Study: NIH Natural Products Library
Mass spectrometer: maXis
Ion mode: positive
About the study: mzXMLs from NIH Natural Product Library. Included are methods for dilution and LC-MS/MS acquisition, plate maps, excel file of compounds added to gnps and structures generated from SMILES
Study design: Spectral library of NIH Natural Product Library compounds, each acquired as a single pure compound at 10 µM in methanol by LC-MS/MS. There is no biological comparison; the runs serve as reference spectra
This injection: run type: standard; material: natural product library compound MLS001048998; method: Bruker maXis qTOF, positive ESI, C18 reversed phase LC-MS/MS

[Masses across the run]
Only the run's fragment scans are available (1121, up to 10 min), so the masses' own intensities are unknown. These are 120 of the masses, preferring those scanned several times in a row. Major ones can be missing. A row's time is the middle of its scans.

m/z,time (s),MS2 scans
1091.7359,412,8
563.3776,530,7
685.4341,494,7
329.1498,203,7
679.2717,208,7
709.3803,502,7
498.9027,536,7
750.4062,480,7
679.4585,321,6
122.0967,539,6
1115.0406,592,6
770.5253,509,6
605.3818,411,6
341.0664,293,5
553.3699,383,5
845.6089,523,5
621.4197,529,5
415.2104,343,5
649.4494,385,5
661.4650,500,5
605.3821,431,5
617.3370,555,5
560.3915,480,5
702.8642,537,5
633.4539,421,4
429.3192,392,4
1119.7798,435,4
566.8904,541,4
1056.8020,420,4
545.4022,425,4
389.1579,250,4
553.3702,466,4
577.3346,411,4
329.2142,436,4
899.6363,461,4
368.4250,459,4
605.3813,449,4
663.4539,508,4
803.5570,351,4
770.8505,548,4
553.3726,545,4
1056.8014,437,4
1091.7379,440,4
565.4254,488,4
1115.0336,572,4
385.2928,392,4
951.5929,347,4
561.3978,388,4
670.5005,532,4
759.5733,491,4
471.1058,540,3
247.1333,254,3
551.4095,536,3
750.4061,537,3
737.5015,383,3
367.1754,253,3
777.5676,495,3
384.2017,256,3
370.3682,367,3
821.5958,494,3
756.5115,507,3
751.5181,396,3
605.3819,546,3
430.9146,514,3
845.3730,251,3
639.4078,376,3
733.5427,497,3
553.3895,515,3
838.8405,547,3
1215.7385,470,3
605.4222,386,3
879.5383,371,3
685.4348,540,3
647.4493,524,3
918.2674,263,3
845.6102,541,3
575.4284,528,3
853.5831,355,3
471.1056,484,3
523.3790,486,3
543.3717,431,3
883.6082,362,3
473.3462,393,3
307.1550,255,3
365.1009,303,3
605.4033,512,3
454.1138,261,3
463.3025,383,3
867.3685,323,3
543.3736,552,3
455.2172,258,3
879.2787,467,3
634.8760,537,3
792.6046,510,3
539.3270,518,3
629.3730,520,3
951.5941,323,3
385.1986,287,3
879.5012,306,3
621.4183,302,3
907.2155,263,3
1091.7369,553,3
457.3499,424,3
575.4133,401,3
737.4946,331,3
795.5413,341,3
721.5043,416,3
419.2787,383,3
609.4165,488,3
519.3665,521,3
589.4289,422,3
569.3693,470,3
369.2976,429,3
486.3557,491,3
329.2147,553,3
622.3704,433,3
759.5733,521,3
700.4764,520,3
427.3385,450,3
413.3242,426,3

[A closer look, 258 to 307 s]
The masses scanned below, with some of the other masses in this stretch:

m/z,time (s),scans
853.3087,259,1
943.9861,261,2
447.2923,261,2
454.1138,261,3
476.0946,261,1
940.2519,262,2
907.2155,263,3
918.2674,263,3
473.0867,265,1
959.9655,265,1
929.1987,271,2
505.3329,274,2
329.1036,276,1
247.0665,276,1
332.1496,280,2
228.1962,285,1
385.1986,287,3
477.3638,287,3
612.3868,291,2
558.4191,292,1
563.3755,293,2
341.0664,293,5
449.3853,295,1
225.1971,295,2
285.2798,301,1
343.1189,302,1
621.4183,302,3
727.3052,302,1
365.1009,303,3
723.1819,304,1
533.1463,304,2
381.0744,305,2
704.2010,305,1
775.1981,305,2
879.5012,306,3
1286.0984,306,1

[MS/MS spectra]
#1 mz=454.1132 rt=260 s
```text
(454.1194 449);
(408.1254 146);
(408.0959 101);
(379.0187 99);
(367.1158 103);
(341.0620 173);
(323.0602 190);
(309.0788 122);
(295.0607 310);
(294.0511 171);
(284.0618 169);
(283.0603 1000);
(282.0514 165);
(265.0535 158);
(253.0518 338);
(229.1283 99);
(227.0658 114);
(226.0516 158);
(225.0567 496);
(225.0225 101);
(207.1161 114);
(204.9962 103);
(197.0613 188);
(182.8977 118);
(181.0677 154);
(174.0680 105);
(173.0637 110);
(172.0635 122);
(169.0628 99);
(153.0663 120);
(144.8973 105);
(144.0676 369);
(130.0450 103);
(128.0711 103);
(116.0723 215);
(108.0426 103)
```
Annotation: Best structure, with high confidence: O=C1C(=Cc2ccc3c(c2)OCO3)Oc2cc(OCC(=O)N3CC(O)CC3C(=O)O)ccc21 (C23H19NO9, [M+H]+). Confidence 0.96.
Structure candidates for C23H19NO9 [M+H]+, most likely first: O=C1C(=Cc2ccc3c(c2)OCO3)Oc2cc(OCC(=O)N3CC(O)CC3C(=O)O)ccc21, p=96%; something else, p=4%
Assigned peaks: 454.1194 = precursor; 367.1158 = C21H19O6+ (loss of C2HNO3); 309.0788 = C18H13O5+; 295.0607 = C17H11O5+ (piece *COc1ccc2c(c1)OC(=Cc1ccc3c(c1)OCO3)C2=O); 283.0603 = C16H11O5+ (piece *Oc1ccc2c(c1)OC(=Cc1ccc3c(c1)OCO3)C2=O); 265.0535 = C9H13O9+; 253.0518 = C15H9O4+; 226.0516 = C13H8NO3+; 225.0567 = C14H9O3+; 225.0225 = C6H9O9+; 207.1161 = C16H15+; 204.9962 = C6H5O8+; 197.0613 = C13H9O2+; 144.0676 = C6H10NO3+; 128.0711 = C6H10NO2+; 116.0723 = C5H10NO2+

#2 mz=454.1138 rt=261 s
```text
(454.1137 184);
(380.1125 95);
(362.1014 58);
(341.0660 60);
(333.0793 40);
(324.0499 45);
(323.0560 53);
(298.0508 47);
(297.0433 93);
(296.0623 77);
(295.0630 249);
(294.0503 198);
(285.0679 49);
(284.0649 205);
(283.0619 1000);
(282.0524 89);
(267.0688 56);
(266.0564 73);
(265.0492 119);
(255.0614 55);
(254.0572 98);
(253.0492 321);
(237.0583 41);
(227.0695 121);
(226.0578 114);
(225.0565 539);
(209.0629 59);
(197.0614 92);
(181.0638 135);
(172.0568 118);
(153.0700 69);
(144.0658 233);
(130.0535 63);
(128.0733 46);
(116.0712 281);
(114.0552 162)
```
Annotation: Composition C23H20NO9+; not identified further. Confidence 0.95.
Assigned peaks: 454.1137 = precursor; 380.1125 = C21H18NO6+ (loss of C2H2O3); 362.1014 = C21H16NO5+ (loss of C2H4O4); 341.0660 = C18H13O7+; 333.0793 = C20H13O5+; 324.0499 = C17H10NO6+; 323.0560 = C18H11O6+; 297.0433 = C16H9O6+; 295.0630 = C17H11O5+; 283.0619 = C16H11O5+; 265.0492 = C16H9O4+; 253.0492 = C15H9O4+; 227.0695 = C14H11O3+; 225.0565 = C14H9O3+; 197.0614 = C13H9O2+; 181.0638 = C13H9O+; 153.0700 = C12H9+; 144.0658 = C6H10NO3+; 116.0712 = C5H10NO2+; 114.0552 = C5H8NO2+

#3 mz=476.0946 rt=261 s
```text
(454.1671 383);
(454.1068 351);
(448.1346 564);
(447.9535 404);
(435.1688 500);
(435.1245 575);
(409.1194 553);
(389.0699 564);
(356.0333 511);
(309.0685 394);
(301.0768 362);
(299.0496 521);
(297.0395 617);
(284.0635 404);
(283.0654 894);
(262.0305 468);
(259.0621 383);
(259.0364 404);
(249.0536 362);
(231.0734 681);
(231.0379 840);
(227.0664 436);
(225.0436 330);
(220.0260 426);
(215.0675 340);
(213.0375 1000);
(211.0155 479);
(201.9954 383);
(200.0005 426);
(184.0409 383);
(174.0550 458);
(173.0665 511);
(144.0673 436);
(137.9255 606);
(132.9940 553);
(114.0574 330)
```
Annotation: Elutes with scan 1, and the two masses fit one molecule, C23H19NO9, as [M+H]+ there and [M+Na]+ here. The ion is then C23H19NNaO9+.
Assigned peaks: 389.0699 = C22H13O7+; 259.0621 = C14H11O5+; 259.0364 = C15H8NaO3+; 227.0664 = C12H12NaO3+; 220.0260 = C10H6NO5+; 215.0675 = C11H12NaO3+; 201.9954 = C4H5NNaO7+; 184.0409 = C11H6NO2+; 144.0673 = C6H10NO3+

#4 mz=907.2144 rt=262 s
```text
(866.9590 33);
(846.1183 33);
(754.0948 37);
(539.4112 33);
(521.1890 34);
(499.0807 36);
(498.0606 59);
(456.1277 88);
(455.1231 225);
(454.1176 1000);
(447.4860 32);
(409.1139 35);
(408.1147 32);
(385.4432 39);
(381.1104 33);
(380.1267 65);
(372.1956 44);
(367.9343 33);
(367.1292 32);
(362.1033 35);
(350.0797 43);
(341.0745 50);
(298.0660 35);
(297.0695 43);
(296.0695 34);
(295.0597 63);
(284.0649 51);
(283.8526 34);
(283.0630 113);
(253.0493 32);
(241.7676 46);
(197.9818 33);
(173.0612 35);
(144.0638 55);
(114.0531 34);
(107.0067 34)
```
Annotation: Appears at about the same time as scan 1, and together they fit one molecule, C23H19NO9, as [M+H]+ there and [2M+H]+ here. [2M+H]+ of C23H19NO9, probably O=C1C(=Cc2ccc3c(c2)OCO3)Oc2cc(OCC(=O)N3CC(O)CC3C(=O)O)ccc21. This ion alone may not settle the call. Confidence 0.76.
Assigned peaks: 380.1267 = C25H18NO3+; 372.1956 = C25H26NO2+; 283.0630 = C16H11O5+ (piece *Oc1ccc2c(c1)OC(=Cc1ccc3c(c1)OCO3)C2=O)

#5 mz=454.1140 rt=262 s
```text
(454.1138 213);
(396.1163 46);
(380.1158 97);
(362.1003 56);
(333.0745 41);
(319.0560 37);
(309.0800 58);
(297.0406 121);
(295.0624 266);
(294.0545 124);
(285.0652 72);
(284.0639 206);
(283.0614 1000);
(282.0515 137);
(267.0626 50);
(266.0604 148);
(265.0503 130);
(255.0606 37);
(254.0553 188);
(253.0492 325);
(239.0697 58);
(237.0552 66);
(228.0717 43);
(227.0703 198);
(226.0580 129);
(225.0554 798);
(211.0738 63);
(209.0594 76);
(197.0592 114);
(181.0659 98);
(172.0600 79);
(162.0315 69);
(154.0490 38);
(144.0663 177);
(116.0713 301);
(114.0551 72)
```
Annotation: Composition C23H20NO9+; not identified further. Confidence 0.95.
Assigned peaks: 454.1138 = precursor; 380.1158 = C21H18NO6+ (loss of C2H2O3); 333.0745 = C20H13O5+; 297.0406 = C16H9O6+; 295.0624 = C17H11O5+; 283.0614 = C16H11O5+; 265.0503 = C16H9O4+; 253.0492 = C15H9O4+; 239.0697 = C15H11O3+; 237.0552 = C15H9O3+; 227.0703 = C14H11O3+; 225.0554 = C14H9O3+; 211.0738 = C14H11O2+; 209.0594 = C14H9O2+; 197.0592 = C13H9O2+; 181.0659 = C13H9O+; 172.0600 = C7H10NO4+; 144.0663 = C6H10NO3+; 116.0713 = C5H10NO2+; 114.0551 = C5H8NO2+

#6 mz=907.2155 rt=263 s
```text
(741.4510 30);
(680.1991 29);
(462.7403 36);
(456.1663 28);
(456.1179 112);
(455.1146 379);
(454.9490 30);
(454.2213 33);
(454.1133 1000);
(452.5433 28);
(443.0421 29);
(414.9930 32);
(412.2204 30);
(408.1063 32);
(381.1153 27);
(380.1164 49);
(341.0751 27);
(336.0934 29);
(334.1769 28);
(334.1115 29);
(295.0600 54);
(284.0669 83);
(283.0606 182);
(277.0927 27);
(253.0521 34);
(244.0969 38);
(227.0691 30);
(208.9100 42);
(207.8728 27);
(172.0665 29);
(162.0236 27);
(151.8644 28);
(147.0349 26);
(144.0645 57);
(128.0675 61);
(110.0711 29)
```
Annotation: Comes out with scan 1, and the two masses fit one molecule, C23H19NO9, as [M+H]+ there and [2M+H]+ here. [2M+H]+ of C23H19NO9, probably O=C1C(=Cc2ccc3c(c2)OCO3)Oc2cc(OCC(=O)N3CC(O)CC3C(=O)O)ccc21. This ion alone may not settle the call. Confidence 0.76.
Assigned peaks: 283.0606 = C16H11O5+ (piece *Oc1ccc2c(c1)OC(=Cc1ccc3c(c1)OCO3)C2=O); 144.0645 = C6H10NO3+

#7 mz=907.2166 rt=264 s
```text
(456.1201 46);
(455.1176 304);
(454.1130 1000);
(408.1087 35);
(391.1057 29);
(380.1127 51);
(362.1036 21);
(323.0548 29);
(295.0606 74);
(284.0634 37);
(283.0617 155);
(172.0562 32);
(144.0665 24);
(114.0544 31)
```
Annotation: Elutes with scan 1, and together they fit one molecule, C23H19NO9, as [M+H]+ there and [2M+H]+ here. [2M+H]+ of C23H19NO9, probably O=C1C(=Cc2ccc3c(c2)OCO3)Oc2cc(OCC(=O)N3CC(O)CC3C(=O)O)ccc21. This ion alone may not settle the call. Confidence 0.77.
Assigned peaks: 380.1127 = C21H18NO6+; 283.0617 = C16H11O5+ (piece *Oc1ccc2c(c1)OC(=Cc1ccc3c(c1)OCO3)C2=O)

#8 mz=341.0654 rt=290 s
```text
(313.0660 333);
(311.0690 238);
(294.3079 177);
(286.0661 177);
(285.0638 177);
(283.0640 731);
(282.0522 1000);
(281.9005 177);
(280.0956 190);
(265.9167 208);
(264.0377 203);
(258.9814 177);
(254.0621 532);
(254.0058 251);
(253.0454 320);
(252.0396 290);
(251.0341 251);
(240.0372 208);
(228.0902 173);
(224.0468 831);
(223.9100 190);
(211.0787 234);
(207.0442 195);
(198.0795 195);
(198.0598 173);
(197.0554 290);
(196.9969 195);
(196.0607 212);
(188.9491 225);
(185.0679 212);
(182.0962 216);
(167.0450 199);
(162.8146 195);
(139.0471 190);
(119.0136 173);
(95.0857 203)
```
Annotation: Ion formula probably C18H13O7+. A better scan would help confirm this. Some main peaks are unassigned, so the spectrum may be mixed.

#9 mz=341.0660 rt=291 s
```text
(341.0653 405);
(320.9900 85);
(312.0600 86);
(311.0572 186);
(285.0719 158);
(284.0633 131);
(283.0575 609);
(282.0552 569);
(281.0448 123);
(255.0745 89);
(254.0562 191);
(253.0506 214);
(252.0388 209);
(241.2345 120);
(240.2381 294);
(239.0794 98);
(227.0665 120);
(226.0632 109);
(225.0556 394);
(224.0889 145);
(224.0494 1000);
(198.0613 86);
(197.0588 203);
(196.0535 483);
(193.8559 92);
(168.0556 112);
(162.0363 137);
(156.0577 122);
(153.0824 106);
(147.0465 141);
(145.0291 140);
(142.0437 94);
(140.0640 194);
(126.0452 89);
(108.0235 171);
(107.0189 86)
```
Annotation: C18H13O7+; most likely C18H12O7 as [M+H]+. No structure assigned. Confidence 0.83.
Structure candidates for C18H12O7 [M+H]+, most likely first: O=C(O)COc1ccc2c(c1)OC(=Cc1ccc3c(c1)OCO3)C2=O, p=38%; O=C(O)COc1ccc2c(=O)c(-c3ccc4c(c3)OCO4)coc2c1, p=7%; COC(=O)Oc1ccc2cc(-c3ccc4c(c3)OCO4)c(=O)oc2c1, p=6%; COC(=O)Oc1ccc2oc(=O)c(-c3ccc4c(c3)OCO4)cc2c1, p=4%; something else, p=45%
Assigned peaks: 341.0653 = precursor; 311.0572 = C17H11O6+ (loss of CH2O); 283.0575 = C16H11O5+ (loss of C2H2O2); 281.0448 = C16H9O5+ (loss of C2H4O2); 253.0506 = C15H9O4+ (loss of C3H4O3); 145.0291 = C9H5O2+

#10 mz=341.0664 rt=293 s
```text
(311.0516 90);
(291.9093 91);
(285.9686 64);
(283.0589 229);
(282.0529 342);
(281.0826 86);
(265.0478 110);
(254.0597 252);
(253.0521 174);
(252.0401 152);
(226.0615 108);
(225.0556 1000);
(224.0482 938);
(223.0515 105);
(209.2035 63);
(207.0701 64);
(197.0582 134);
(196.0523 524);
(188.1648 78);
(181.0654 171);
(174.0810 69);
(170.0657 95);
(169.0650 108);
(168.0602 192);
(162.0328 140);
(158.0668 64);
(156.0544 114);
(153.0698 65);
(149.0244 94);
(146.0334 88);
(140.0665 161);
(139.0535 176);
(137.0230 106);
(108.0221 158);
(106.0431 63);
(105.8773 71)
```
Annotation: C18H13O7+; most likely C18H12O7 as [M+H]+. No structure assigned. Confidence 0.83.
Structure candidates for C18H12O7 [M+H]+, most likely first: O=C(O)COc1ccc2c(c1)OC(=Cc1ccc3c(c1)OCO3)C2=O, p=38%; COC(=O)Oc1ccc2cc(-c3ccc4c(c3)OCO4)c(=O)oc2c1, p=14%; COC(=O)Oc1ccc2oc(=O)c(-c3ccc4c(c3)OCO4)cc2c1, p=6%; O=C(O)COc1ccc2c(=O)c(-c3ccc4c(c3)OCO4)coc2c1, p=6%; something else, p=36%
Assigned peaks: 283.0589 = C16H11O5+ (loss of C2H2O2); 265.0478 = C16H9O4+ (loss of C2H4O3); 253.0521 = C15H9O4+ (loss of C3H4O3); 225.0556 = C14H9O3+; 181.0654 = C13H9O+; 169.0650 = C12H9O+; 153.0698 = C12H9+; 149.0244 = C8H5O3+; 139.0535 = C11H7+; 137.0230 = C7H5O3+

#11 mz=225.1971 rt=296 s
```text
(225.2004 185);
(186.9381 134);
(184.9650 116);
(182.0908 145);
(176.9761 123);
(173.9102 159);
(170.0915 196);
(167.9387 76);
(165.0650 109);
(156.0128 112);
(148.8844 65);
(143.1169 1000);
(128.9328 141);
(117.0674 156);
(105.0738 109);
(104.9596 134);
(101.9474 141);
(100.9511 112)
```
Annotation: Composition C13H25N2O+; not identified further. A better scan would help confirm this. Some main peaks are unassigned, so the spectrum may be mixed.

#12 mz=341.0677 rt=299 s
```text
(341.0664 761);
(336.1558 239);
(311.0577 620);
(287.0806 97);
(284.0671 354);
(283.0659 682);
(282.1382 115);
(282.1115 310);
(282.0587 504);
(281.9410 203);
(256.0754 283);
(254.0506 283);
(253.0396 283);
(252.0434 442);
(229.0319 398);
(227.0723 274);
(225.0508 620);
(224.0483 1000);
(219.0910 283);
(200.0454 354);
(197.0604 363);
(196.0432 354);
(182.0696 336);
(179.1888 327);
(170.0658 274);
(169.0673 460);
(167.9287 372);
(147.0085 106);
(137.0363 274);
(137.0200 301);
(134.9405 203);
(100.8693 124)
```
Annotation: Ion formula probably C18H13O7+. A better scan would help confirm this. Some main peaks are unassigned, so the spectrum may be mixed.

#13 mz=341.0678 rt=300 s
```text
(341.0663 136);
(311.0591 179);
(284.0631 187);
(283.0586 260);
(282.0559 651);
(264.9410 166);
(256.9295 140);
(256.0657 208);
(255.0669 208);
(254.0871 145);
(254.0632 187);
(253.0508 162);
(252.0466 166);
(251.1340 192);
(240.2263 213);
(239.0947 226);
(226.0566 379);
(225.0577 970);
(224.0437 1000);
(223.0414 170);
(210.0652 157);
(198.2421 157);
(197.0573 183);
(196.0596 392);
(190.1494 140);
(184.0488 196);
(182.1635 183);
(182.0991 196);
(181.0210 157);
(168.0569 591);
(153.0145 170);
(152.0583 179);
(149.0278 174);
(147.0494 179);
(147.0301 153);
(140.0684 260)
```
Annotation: Ion formula probably C18H13O7+. A better scan would help confirm this. Some main peaks are unassigned, so the spectrum may be mixed.

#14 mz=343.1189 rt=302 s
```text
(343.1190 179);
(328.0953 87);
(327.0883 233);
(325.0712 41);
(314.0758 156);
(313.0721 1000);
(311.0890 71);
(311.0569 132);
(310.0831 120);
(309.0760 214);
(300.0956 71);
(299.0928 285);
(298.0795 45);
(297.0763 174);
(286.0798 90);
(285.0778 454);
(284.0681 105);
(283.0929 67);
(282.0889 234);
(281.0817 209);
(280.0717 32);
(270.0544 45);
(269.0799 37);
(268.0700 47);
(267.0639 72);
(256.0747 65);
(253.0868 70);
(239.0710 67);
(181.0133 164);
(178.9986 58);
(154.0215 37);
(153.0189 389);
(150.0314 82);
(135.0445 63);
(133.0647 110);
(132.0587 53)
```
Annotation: Likely metal adduct ion. Confidence 0.62.

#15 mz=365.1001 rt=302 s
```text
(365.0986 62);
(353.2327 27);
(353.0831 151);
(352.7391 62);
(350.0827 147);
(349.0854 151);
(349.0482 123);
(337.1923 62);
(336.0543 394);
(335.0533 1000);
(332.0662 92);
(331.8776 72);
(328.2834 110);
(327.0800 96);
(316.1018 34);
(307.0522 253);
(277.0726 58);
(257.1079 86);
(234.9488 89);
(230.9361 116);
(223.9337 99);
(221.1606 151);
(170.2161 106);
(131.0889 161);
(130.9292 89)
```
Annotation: C19H18NaO6+; most likely C19H18O6 as [M+Na]+. No structure assigned. Some main peaks are unassigned, so the spectrum may be mixed.

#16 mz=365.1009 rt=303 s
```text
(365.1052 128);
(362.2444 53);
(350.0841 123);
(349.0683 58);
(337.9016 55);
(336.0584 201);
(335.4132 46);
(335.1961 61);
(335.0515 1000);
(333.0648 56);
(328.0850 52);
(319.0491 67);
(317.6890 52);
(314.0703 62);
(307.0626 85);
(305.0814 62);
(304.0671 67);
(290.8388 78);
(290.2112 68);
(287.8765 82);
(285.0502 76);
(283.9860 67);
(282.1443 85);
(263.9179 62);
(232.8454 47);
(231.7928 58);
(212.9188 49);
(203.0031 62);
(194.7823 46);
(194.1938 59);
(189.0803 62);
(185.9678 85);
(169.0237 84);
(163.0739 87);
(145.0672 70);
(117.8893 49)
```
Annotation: Ion formula probably C19H18NaO6+. Confidence 0.60.
Assigned peaks: 349.0683 = C18H14NaO6+ (loss of CH4); 335.0515 = C17H12NaO6+ (loss of C2H6)

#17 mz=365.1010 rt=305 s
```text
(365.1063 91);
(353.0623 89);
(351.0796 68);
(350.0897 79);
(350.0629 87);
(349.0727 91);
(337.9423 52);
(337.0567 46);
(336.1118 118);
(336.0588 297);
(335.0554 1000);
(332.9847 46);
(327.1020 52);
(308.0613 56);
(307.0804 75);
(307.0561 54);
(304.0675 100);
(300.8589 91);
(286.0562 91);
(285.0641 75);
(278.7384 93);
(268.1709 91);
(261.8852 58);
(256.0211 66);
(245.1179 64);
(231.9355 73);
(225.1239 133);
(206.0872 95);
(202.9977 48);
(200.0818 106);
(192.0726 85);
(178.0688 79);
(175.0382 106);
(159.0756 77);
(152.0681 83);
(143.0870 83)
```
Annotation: C19H18NaO6+; most likely C19H18O6 as [M+Na]+. No structure assigned. A better scan would help confirm this. Confidence 0.72.
Assigned peaks: 349.0727 = C18H14NaO6+ (loss of CH4); 335.0554 = C17H12NaO6+ (loss of C2H6); 307.0561 = C16H12NaO5+ (loss of C3H6O); 143.0870 = C11H11+

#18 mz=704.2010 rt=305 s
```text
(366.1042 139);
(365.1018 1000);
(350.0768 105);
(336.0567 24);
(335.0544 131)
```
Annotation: Candidate ion formulas, none certain: C29H38NO19+, score 0.29. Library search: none.

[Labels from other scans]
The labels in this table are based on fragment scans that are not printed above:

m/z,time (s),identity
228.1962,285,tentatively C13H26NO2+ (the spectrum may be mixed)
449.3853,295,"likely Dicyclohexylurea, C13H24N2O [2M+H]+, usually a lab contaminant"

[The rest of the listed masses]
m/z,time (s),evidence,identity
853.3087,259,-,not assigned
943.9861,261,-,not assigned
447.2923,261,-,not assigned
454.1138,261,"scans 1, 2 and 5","O=C1C(=Cc2ccc3c(c2)OCO3)Oc2cc(OCC(=O)N3CC(O)CC3C(=O)O)ccc21, C23H19NO9 [M+H]+"
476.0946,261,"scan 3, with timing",probably [M+Na]+ of the molecule that gives 454.1138 (C23H19NO9)
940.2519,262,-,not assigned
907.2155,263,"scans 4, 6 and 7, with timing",probably [2M+H]+ of the molecule that gives 454.1138 (C23H19NO9)
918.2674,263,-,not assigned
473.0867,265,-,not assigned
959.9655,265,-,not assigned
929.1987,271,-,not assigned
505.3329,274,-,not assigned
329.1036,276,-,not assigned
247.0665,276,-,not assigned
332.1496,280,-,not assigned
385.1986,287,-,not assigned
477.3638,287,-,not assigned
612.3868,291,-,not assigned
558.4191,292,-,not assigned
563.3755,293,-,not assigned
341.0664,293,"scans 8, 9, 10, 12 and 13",probably C18H12O7 [M+H]+
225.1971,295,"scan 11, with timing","probably [M+H]+ of the molecule that gives 449.3853 (likely Dicyclohexylurea), usually a lab contaminant"
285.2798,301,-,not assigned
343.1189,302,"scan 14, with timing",probably [M+H]+ of the molecule that gives 365.1009 (C19H18O6)
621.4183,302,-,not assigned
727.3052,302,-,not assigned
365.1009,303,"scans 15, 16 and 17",probably C19H18O6 [M+Na]+ (the spectrum may be mixed)
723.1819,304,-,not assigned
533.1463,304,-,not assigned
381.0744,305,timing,probably [M+K]+ of the molecule that gives 365.1009 (C19H18O6)
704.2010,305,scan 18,not assigned
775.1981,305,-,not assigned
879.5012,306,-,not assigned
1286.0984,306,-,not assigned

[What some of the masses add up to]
- At 261 s, 3 masses probably come from one molecule, O=C1C(=Cc2ccc3c(c2)OCO3)Oc2cc(OCC(=O)N3CC(O)CC3C(=O)O)ccc21 (C23H19NO9): 454.1138 [M+H]+, 476.0946 [M+Na]+ and 907.2155 [2M+H]+.
- At 295 s, 2 masses probably come from one molecule, likely Dicyclohexylurea (C13H24N2O), usually a lab contaminant: 449.3853 [2M+H]+ and 225.1971 [M+H]+.
- At 303 s, 3 masses probably come from one molecule, C19H18O6: 365.1009 [M+Na]+, 343.1189 [M+H]+ and 381.0744 [M+K]+.